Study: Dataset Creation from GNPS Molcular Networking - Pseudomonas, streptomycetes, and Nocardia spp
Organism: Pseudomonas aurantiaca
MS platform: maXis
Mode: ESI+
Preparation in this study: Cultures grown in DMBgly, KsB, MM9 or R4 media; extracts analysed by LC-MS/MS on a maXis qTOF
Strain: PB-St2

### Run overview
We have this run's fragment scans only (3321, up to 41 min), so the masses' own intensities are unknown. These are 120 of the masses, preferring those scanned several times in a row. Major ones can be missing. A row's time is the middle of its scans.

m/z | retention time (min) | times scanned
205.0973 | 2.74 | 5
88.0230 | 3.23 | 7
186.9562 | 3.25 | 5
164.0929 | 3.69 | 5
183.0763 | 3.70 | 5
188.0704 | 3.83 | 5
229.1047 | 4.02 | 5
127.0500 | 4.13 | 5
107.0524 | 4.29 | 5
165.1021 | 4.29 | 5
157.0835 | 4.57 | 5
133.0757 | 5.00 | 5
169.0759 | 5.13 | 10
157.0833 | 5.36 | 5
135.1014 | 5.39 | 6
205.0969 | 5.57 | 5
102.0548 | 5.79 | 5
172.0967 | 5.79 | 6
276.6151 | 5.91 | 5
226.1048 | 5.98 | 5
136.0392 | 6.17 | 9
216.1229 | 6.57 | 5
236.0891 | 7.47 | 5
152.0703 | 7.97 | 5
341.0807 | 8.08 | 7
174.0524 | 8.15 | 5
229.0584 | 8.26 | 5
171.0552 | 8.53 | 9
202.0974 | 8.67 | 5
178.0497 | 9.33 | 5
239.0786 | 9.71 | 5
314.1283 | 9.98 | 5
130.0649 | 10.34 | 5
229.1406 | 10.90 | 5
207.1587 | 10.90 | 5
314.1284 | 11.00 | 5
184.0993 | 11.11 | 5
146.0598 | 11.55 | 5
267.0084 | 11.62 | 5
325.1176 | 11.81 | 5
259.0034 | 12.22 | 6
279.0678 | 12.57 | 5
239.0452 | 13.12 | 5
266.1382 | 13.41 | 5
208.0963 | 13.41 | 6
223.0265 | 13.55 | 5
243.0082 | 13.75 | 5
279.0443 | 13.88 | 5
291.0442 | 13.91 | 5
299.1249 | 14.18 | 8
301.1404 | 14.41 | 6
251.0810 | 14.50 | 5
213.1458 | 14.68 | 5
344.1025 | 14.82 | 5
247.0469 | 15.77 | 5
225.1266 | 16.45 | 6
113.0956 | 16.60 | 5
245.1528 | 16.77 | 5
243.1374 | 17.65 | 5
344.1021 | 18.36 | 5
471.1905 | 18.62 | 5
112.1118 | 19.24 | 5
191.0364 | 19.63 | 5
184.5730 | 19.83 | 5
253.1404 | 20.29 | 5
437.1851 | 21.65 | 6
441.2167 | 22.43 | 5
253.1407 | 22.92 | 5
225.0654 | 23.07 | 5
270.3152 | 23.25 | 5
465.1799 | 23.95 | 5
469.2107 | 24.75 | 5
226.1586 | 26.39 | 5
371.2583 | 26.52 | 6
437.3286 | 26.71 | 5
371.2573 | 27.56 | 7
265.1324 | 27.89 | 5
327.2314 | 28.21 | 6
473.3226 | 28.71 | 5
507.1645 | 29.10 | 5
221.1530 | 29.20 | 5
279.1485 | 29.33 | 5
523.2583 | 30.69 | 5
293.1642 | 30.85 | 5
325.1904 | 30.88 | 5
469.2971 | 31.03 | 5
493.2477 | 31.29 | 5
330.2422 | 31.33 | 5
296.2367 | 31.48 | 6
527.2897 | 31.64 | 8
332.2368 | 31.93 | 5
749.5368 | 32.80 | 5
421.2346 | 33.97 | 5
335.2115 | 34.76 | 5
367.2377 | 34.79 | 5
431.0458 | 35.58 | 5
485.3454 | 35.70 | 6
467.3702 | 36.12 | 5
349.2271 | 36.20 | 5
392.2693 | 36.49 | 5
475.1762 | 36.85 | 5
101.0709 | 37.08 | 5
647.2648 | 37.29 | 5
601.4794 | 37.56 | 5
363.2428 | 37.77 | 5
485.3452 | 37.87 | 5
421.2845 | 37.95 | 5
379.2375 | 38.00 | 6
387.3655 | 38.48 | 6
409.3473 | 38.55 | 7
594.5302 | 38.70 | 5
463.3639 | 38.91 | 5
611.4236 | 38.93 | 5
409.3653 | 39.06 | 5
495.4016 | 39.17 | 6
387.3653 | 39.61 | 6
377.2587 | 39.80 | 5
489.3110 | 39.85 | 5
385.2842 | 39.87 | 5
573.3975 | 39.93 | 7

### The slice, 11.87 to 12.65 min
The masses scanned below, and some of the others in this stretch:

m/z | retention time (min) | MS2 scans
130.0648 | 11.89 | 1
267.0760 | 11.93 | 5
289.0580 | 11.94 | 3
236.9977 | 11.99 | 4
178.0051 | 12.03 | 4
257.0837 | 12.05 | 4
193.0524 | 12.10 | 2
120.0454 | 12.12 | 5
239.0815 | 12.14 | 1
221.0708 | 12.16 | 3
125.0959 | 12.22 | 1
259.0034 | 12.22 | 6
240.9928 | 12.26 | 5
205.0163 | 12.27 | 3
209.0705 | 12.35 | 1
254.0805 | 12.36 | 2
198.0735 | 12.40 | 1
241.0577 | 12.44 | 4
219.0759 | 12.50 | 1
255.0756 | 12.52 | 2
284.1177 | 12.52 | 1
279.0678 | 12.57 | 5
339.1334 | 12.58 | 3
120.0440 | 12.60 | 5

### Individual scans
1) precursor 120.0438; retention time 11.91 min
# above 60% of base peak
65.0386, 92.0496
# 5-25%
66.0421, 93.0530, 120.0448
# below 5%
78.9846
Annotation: Likely 2-Aminobenzoic acid, Nc1ccccc1C(=O)O or a close isomer (C7H7NO2, [M+H-H2O]+). (p = 0.75).
Chance of each structure for C7H7NO2 [M+H-H2O]+:
0.47 2-Aminobenzoic acid, Nc1ccccc1C(=O)O
0.53 none of these
Annotated peaks:
120.0448 C7H6NO+ precursor
92.0496 C6H6N+
65.0386 C5H5+

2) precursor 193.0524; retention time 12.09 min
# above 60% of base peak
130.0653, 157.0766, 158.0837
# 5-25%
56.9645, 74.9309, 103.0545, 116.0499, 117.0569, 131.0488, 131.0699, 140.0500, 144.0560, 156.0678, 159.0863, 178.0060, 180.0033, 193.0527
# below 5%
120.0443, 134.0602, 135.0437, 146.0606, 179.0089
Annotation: Ion C10H10ClN2+, likely [M+H]+ of C10H9ClN2; structure open. (p = 0.96).
Annotated peaks:
193.0527 C10H10ClN2+ precursor
158.0837 C10H10N2+•
157.0766 C10H9N2+
130.0653 C9H8N+
116.0499 C8H6N+
103.0545 C8H7+

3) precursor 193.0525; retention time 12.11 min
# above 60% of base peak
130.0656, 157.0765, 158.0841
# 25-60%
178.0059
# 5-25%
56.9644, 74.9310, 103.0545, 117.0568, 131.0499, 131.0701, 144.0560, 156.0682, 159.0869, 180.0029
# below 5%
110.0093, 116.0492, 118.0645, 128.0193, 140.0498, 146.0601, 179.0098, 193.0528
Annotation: Ion C10H10ClN2+, likely [M+H]+ of C10H9ClN2; structure open. (p = 0.96).
Annotated peaks:
193.0528 C10H10ClN2+ precursor
158.0841 C10H10N2+•
157.0765 C10H9N2+
130.0656 C9H8N+
118.0645 C8H8N+
116.0492 C8H6N+
103.0545 C8H7+

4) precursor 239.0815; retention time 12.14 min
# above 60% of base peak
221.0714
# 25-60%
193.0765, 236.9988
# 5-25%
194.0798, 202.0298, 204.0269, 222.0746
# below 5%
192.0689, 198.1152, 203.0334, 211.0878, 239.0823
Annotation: Best ion formula, uncertain: C14H11N2O2+. The call may need more than this one scan. (p = 0.61).
Chance of each structure for C14H10N2O2 [M+H]+:
0.07 6-methylphenazine-1-carboxylic acid, Cc1cccc2nc3c(C(=O)O)cccc3nc12
0.07 CC(=O)c1cccc2nc3c(O)cccc3nc12 (in silico)
0.86 none of these
Annotated peaks:
239.0823 C14H11N2O2+ precursor
221.0714 C14H9N2O+
193.0765 C13H9N2+

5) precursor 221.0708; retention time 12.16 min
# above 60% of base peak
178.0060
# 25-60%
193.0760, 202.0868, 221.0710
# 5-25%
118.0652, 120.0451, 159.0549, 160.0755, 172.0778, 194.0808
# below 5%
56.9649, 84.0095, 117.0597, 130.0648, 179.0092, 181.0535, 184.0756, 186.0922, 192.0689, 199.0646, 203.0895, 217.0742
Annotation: Probably not a sample metabolite as such: calcium adduct ion, CaC10H15NO2+. (p = 0.72)

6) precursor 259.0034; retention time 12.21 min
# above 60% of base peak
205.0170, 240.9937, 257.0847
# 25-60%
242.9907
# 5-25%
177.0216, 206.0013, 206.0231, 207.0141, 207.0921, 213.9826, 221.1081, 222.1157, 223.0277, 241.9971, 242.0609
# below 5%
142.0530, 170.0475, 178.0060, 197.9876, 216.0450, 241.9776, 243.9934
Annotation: Ion C10H9Cl2N2O2+, likely [M+H]+ of C10H8Cl2N2O2; structure open. (p = 0.96).
Annotated peaks:
241.9776 C10H6Cl2NO2+
240.9937 C10H7Cl2N2O+
223.0277 C10H8ClN2O2+
213.9826 C9H6Cl2NO+
206.0013 C7H8Cl2N2O+•
205.0170 C10H6ClN2O+
197.9876 C9H6Cl2N+
178.0060 C9H5ClNO+
177.0216 C9H6ClN2+

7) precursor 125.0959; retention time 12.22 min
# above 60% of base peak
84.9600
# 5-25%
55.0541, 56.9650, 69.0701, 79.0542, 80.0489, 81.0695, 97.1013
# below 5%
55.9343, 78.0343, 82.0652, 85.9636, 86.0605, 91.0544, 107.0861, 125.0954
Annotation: Ion C8H13O+, likely [M+H]+ of C8H12O; structure open. Some main peaks are unassigned, so the spectrum may be mixed.

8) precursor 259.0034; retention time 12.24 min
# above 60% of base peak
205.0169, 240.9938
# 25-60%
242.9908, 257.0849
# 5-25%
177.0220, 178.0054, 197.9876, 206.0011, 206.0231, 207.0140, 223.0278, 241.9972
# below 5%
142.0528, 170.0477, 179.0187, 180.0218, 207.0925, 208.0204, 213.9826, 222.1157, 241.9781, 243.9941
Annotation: Ion C10H9Cl2N2O2+, likely [M+H]+ of C10H8Cl2N2O2; structure open. (p = 0.96).
Annotated peaks:
241.9781 C10H6Cl2NO2+
240.9938 C10H7Cl2N2O+
223.0278 C10H8ClN2O2+
213.9826 C9H6Cl2NO+
206.0011 C7H8Cl2N2O+•
205.0169 C10H6ClN2O+
197.9876 C9H6Cl2N+
178.0054 C9H5ClNO+
177.0220 C9H6ClN2+

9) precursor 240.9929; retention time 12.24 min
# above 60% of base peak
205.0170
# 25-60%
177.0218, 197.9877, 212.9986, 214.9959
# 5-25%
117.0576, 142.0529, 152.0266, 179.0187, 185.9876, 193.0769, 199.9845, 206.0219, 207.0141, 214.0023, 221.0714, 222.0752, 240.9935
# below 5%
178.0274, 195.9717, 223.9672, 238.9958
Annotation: Comes out with scan 6, and together they fit one molecule, C10H8Cl2N2O2, as [M+H]+ there and [M+H-H2O]+ here. That would make the ion C10H7Cl2N2O+.
Annotated peaks:
240.9935 C10H7Cl2N2O+ precursor
212.9986 C9H7Cl2N2+
205.0170 C10H6ClN2O+
197.9877 C9H6Cl2N+
185.9876 C8H6Cl2N+
177.0218 C9H6ClN2+
152.0266 C8H7ClN+

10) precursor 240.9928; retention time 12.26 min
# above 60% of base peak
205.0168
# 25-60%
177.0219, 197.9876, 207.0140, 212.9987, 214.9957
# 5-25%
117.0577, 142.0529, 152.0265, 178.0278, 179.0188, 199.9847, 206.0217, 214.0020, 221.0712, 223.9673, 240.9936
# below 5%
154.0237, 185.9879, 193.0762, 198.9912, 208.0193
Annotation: Elutes with scan 6, and together they fit one molecule, C10H8Cl2N2O2, as [M+H]+ there and [M+H-H2O]+ here. The ion is then C10H7Cl2N2O+.
Annotated peaks:
240.9936 C10H7Cl2N2O+ precursor
223.9673 C10H4Cl2NO+
212.9987 C9H7Cl2N2+
205.0168 C10H6ClN2O+
197.9876 C9H6Cl2N+
185.9879 C8H6Cl2N+
177.0219 C9H6ClN2+
152.0265 C8H7ClN+
142.0529 C9H6N2+•

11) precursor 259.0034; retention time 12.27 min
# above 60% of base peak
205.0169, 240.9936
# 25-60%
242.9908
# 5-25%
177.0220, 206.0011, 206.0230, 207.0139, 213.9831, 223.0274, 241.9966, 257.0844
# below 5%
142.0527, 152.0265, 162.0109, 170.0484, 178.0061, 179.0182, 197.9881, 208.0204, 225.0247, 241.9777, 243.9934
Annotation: Ion C10H9Cl2N2O2+, likely [M+H]+ of C10H8Cl2N2O2; structure open. (p = 0.96).
Annotated peaks:
240.9936 C10H7Cl2N2O+
223.0274 C10H8ClN2O2+
213.9831 C9H6Cl2NO+
206.0011 C7H8Cl2N2O+•
205.0169 C10H6ClN2O+
197.9881 C9H6Cl2N+
178.0061 C9H5ClNO+
177.0220 C9H6ClN2+

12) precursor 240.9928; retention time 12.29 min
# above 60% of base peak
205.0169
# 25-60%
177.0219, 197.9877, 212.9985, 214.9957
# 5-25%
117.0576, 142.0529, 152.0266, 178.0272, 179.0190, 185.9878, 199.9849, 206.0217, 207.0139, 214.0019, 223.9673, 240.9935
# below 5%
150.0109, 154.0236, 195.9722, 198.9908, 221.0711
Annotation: Appears at about the same time as scan 6, and together they fit one molecule, C10H8Cl2N2O2, as [M+H]+ there and [M+H-H2O]+ here. The ion is then C10H7Cl2N2O+.
Annotated peaks:
240.9935 C10H7Cl2N2O+ precursor
223.9673 C10H4Cl2NO+
212.9985 C9H7Cl2N2+
205.0169 C10H6ClN2O+
197.9877 C9H6Cl2N+
185.9878 C8H6Cl2N+
177.0219 C9H6ClN2+
152.0266 C8H7ClN+
142.0529 C9H6N2+•

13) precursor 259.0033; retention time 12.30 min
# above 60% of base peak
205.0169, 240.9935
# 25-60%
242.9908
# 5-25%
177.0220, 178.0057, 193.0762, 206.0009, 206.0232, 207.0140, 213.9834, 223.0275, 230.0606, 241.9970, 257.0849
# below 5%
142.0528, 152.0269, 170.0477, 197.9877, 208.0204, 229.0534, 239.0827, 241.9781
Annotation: Ion C10H9Cl2N2O2+, likely [M+H]+ of C10H8Cl2N2O2; structure open. (p = 0.95).
Annotated peaks:
241.9781 C10H6Cl2NO2+
240.9935 C10H7Cl2N2O+
223.0275 C10H8ClN2O2+
213.9834 C9H6Cl2NO+
206.0009 C7H8Cl2N2O+•
205.0169 C10H6ClN2O+
197.9877 C9H6Cl2N+
178.0057 C9H5ClNO+
177.0220 C9H6ClN2+
152.0269 C8H7ClN+

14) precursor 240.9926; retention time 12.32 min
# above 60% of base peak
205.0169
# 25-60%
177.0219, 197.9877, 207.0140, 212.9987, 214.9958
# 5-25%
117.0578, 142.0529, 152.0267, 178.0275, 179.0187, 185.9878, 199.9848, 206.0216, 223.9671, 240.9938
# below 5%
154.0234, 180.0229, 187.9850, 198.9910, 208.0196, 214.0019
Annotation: Appears at about the same time as scan 6, and together they fit one molecule, C10H8Cl2N2O2, as [M+H]+ there and [M+H-H2O]+ here. So this ion is probably C10H7Cl2N2O+.
Annotated peaks:
240.9938 C10H7Cl2N2O+ precursor
223.9671 C10H4Cl2NO+
212.9987 C9H7Cl2N2+
205.0169 C10H6ClN2O+
197.9877 C9H6Cl2N+
185.9878 C8H6Cl2N+
177.0219 C9H6ClN2+
152.0267 C8H7ClN+
142.0529 C9H6N2+•

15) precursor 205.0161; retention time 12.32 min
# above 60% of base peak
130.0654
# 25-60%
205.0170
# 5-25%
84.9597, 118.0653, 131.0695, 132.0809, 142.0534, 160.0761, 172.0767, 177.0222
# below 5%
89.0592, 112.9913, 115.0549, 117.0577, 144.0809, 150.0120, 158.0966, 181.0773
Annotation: No formula scored well. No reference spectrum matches.

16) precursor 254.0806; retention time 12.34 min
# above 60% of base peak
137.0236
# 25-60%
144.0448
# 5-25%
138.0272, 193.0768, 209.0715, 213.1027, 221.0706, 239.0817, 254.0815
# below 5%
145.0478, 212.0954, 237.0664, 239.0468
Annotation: Ion C15H12NO3+, likely [M+H]+ of C15H11NO3; structure open. (p = 0.99).
Annotated peaks:
254.0815 C15H12NO3+ precursor
144.0448 C9H6NO+
137.0236 C7H5O3+

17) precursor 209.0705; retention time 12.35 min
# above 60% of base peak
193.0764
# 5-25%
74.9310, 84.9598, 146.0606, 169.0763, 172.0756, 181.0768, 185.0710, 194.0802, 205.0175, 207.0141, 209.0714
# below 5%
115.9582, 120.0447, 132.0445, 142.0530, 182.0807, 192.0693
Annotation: Ion formula C13H9N2O+; adduct and structure open.

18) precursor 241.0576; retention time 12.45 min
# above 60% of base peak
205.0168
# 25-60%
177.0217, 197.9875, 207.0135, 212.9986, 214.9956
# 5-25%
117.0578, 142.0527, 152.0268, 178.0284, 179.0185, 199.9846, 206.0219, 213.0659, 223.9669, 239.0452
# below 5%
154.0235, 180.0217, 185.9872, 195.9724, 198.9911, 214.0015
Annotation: Best ion formula, uncertain: C11H10N2NaO3+. This ion alone may not settle the call. Some main peaks are unassigned, so the spectrum may be mixed.

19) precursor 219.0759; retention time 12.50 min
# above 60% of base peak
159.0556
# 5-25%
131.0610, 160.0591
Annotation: Ion C11H11N2O3+, likely [M+H]+ of C11H10N2O3; structure open. (p = 0.82).
Chance of each structure for C11H10N2O3 [M+H]+:
0.11 methyl 2-(3-cyano-N-methylanilino)-2-oxoacetate, COC(=O)C(=O)N(C)c1cccc(C#N)c1
0.06 methyl 2-(2-cyano-N-methylanilino)-2-oxoacetate, COC(=O)C(=O)N(C)c1ccccc1C#N
0.04 methyl 2-(4-cyano-N-methylanilino)-2-oxoacetate, COC(=O)C(=O)N(C)c1ccc(C#N)cc1
0.04 methyl 2-(1H-indol-3-ylamino)-2-oxoacetate, COC(=O)C(=O)Nc1c[nH]c2ccccc12
0.75 none of these
Annotated peaks:
159.0556 C9H7N2O+
131.0610 C8H7N2+

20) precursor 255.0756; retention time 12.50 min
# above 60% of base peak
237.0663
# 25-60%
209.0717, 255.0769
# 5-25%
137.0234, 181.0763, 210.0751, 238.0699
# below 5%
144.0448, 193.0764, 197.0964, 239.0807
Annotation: Ion C14H11N2O3+, likely [M+H]+ of C14H10N2O3; structure open. (p = 0.94).
Chance of each structure for C14H10N2O3 [M+H]+:
0.11 6-(hydroxymethyl)phenazine-1-carboxylic acid, O=C(O)c1cccc2nc3c(CO)cccc3nc12
0.89 none of these
Annotated peaks:
255.0769 C14H11N2O3+ precursor
237.0663 C14H9N2O2+
209.0717 C13H9N2O+
181.0763 C12H9N2+
137.0234 C7H5O3+

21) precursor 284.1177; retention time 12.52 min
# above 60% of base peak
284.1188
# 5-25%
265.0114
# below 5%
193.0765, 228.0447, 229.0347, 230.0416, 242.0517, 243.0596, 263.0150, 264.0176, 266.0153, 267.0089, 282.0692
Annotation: Ion formula C19H14N3+; adduct and structure open. This scan alone may not settle the call.

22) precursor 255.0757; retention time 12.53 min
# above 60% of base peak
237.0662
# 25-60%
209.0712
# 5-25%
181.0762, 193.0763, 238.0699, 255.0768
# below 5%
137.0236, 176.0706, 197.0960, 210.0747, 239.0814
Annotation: Ion C14H11N2O3+, likely [M+H]+ of C14H10N2O3; structure open. (p = 0.94).
Chance of each structure for C14H10N2O3 [M+H]+:
0.11 6-(hydroxymethyl)phenazine-1-carboxylic acid, O=C(O)c1cccc2nc3c(CO)cccc3nc12
0.89 none of these
Annotated peaks:
255.0768 C14H11N2O3+ precursor
237.0662 C14H9N2O2+
209.0712 C13H9N2O+
193.0763 C13H9N2+
181.0762 C12H9N2+
137.0236 C7H5O3+

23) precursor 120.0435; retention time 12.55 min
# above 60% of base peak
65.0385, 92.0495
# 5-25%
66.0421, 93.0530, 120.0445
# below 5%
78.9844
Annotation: Likely 2-Aminobenzoic acid, Nc1ccccc1C(=O)O or a close isomer (C7H7NO2, [M+H-H2O]+). (p = 0.75).
Chance of each structure for C7H7NO2 [M+H-H2O]+:
0.47 2-Aminobenzoic acid, Nc1ccccc1C(=O)O
0.53 none of these
Annotated peaks:
120.0445 C7H6NO+ precursor
92.0495 C6H6N+
65.0385 C5H5+

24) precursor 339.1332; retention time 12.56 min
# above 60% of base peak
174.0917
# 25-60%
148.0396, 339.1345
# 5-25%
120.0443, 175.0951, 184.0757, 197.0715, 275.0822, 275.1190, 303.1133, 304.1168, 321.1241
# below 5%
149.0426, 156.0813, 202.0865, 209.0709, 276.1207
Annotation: Ion C19H19N2O4+, likely [M+H]+ of C19H18N2O4; structure open. (p = 0.85).
Annotated peaks:
339.1345 C19H19N2O4+ precursor
321.1241 C19H17N2O3+
303.1133 C19H15N2O2+
275.1190 C18H15N2O+
275.0822 C17H11N2O2+
197.0715 C12H9N2O+
184.0757 C12H10NO+
174.0917 C11H12NO+
156.0813 C11H10N+
148.0396 C8H6NO2+
120.0443 C7H6NO+

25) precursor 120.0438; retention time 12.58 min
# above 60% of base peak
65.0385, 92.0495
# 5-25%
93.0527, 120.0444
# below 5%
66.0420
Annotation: Ion formula C7H6NO+; adduct and structure open. (p = 1.00).
Annotated peaks:
120.0444 C7H6NO+ precursor
92.0495 C6H6N+
65.0385 C5H5+

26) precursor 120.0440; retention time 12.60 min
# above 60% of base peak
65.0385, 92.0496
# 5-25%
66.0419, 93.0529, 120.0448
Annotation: Ion formula C7H6NO+; adduct and structure open. (p = 1.00).
Annotated peaks:
120.0448 C7H6NO+ precursor
92.0496 C6H6N+
65.0385 C5H5+

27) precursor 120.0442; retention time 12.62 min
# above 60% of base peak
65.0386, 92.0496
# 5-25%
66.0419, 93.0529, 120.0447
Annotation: Ion formula C7H6NO+; adduct and structure open. (p = 1.00).
Annotated peaks:
120.0447 C7H6NO+ precursor
92.0496 C6H6N+
65.0386 C5H5+

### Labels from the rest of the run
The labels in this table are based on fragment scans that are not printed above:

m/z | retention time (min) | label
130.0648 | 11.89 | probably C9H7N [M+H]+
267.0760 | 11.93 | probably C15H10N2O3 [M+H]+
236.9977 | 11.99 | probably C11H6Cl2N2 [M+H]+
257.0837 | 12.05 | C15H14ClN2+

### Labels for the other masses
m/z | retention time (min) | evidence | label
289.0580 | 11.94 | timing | probably [M+Na]+ of the molecule that gives 267.0760 (C15H10N2O3)
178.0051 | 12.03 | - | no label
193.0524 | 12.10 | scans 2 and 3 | probably C10H9ClN2 [M+H]+
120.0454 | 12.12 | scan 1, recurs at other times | likely 2-Aminobenzoic acid or an isomer, C7H7NO2 [M+H-H2O]+ (perhaps background, or a peak's tail)
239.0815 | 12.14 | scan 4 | tentatively C14H11N2O2+
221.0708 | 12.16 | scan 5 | probably a calcium adduct ion
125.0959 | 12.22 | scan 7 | probably C8H12O [M+H]+ (the spectrum may be mixed)
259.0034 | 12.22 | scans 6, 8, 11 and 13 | probably C10H8Cl2N2O2 [M+H]+
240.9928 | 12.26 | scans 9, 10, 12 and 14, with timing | probably [M+H-H2O]+ of the molecule that gives 259.0034 (C10H8Cl2N2O2)
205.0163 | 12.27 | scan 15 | no label
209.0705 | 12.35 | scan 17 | probably C13H9N2O+
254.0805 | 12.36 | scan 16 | probably C15H11NO3 [M+H]+
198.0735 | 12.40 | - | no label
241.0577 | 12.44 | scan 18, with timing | probably [M+Na]+ of the molecule that gives 219.0759 (C11H10N2O3)
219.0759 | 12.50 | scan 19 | probably C11H10N2O3 [M+H]+
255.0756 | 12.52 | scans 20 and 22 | probably C14H10N2O3 [M+H]+
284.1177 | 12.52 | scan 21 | probably C19H14N3+
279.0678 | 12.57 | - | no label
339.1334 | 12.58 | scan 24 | probably C19H18N2O4 [M+H]+
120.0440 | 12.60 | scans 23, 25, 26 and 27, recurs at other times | likely 2-Aminobenzoic acid or an isomer, C7H7NO2 [M+H-H2O]+ (perhaps background, or a peak's tail)

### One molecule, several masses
- At 11.93 min, 2 masses probably come from one molecule, C15H10N2O3: 267.0760 [M+H]+ and 289.0580 [M+Na]+.
- At 12.22 min, 2 masses probably come from one molecule, C10H8Cl2N2O2: 259.0034 [M+H]+ and 240.9928 [M+H-H2O]+.
- At 12.50 min, 2 masses probably come from one molecule, C11H10N2O3: 219.0759 [M+H]+ and 241.0577 [M+Na]+.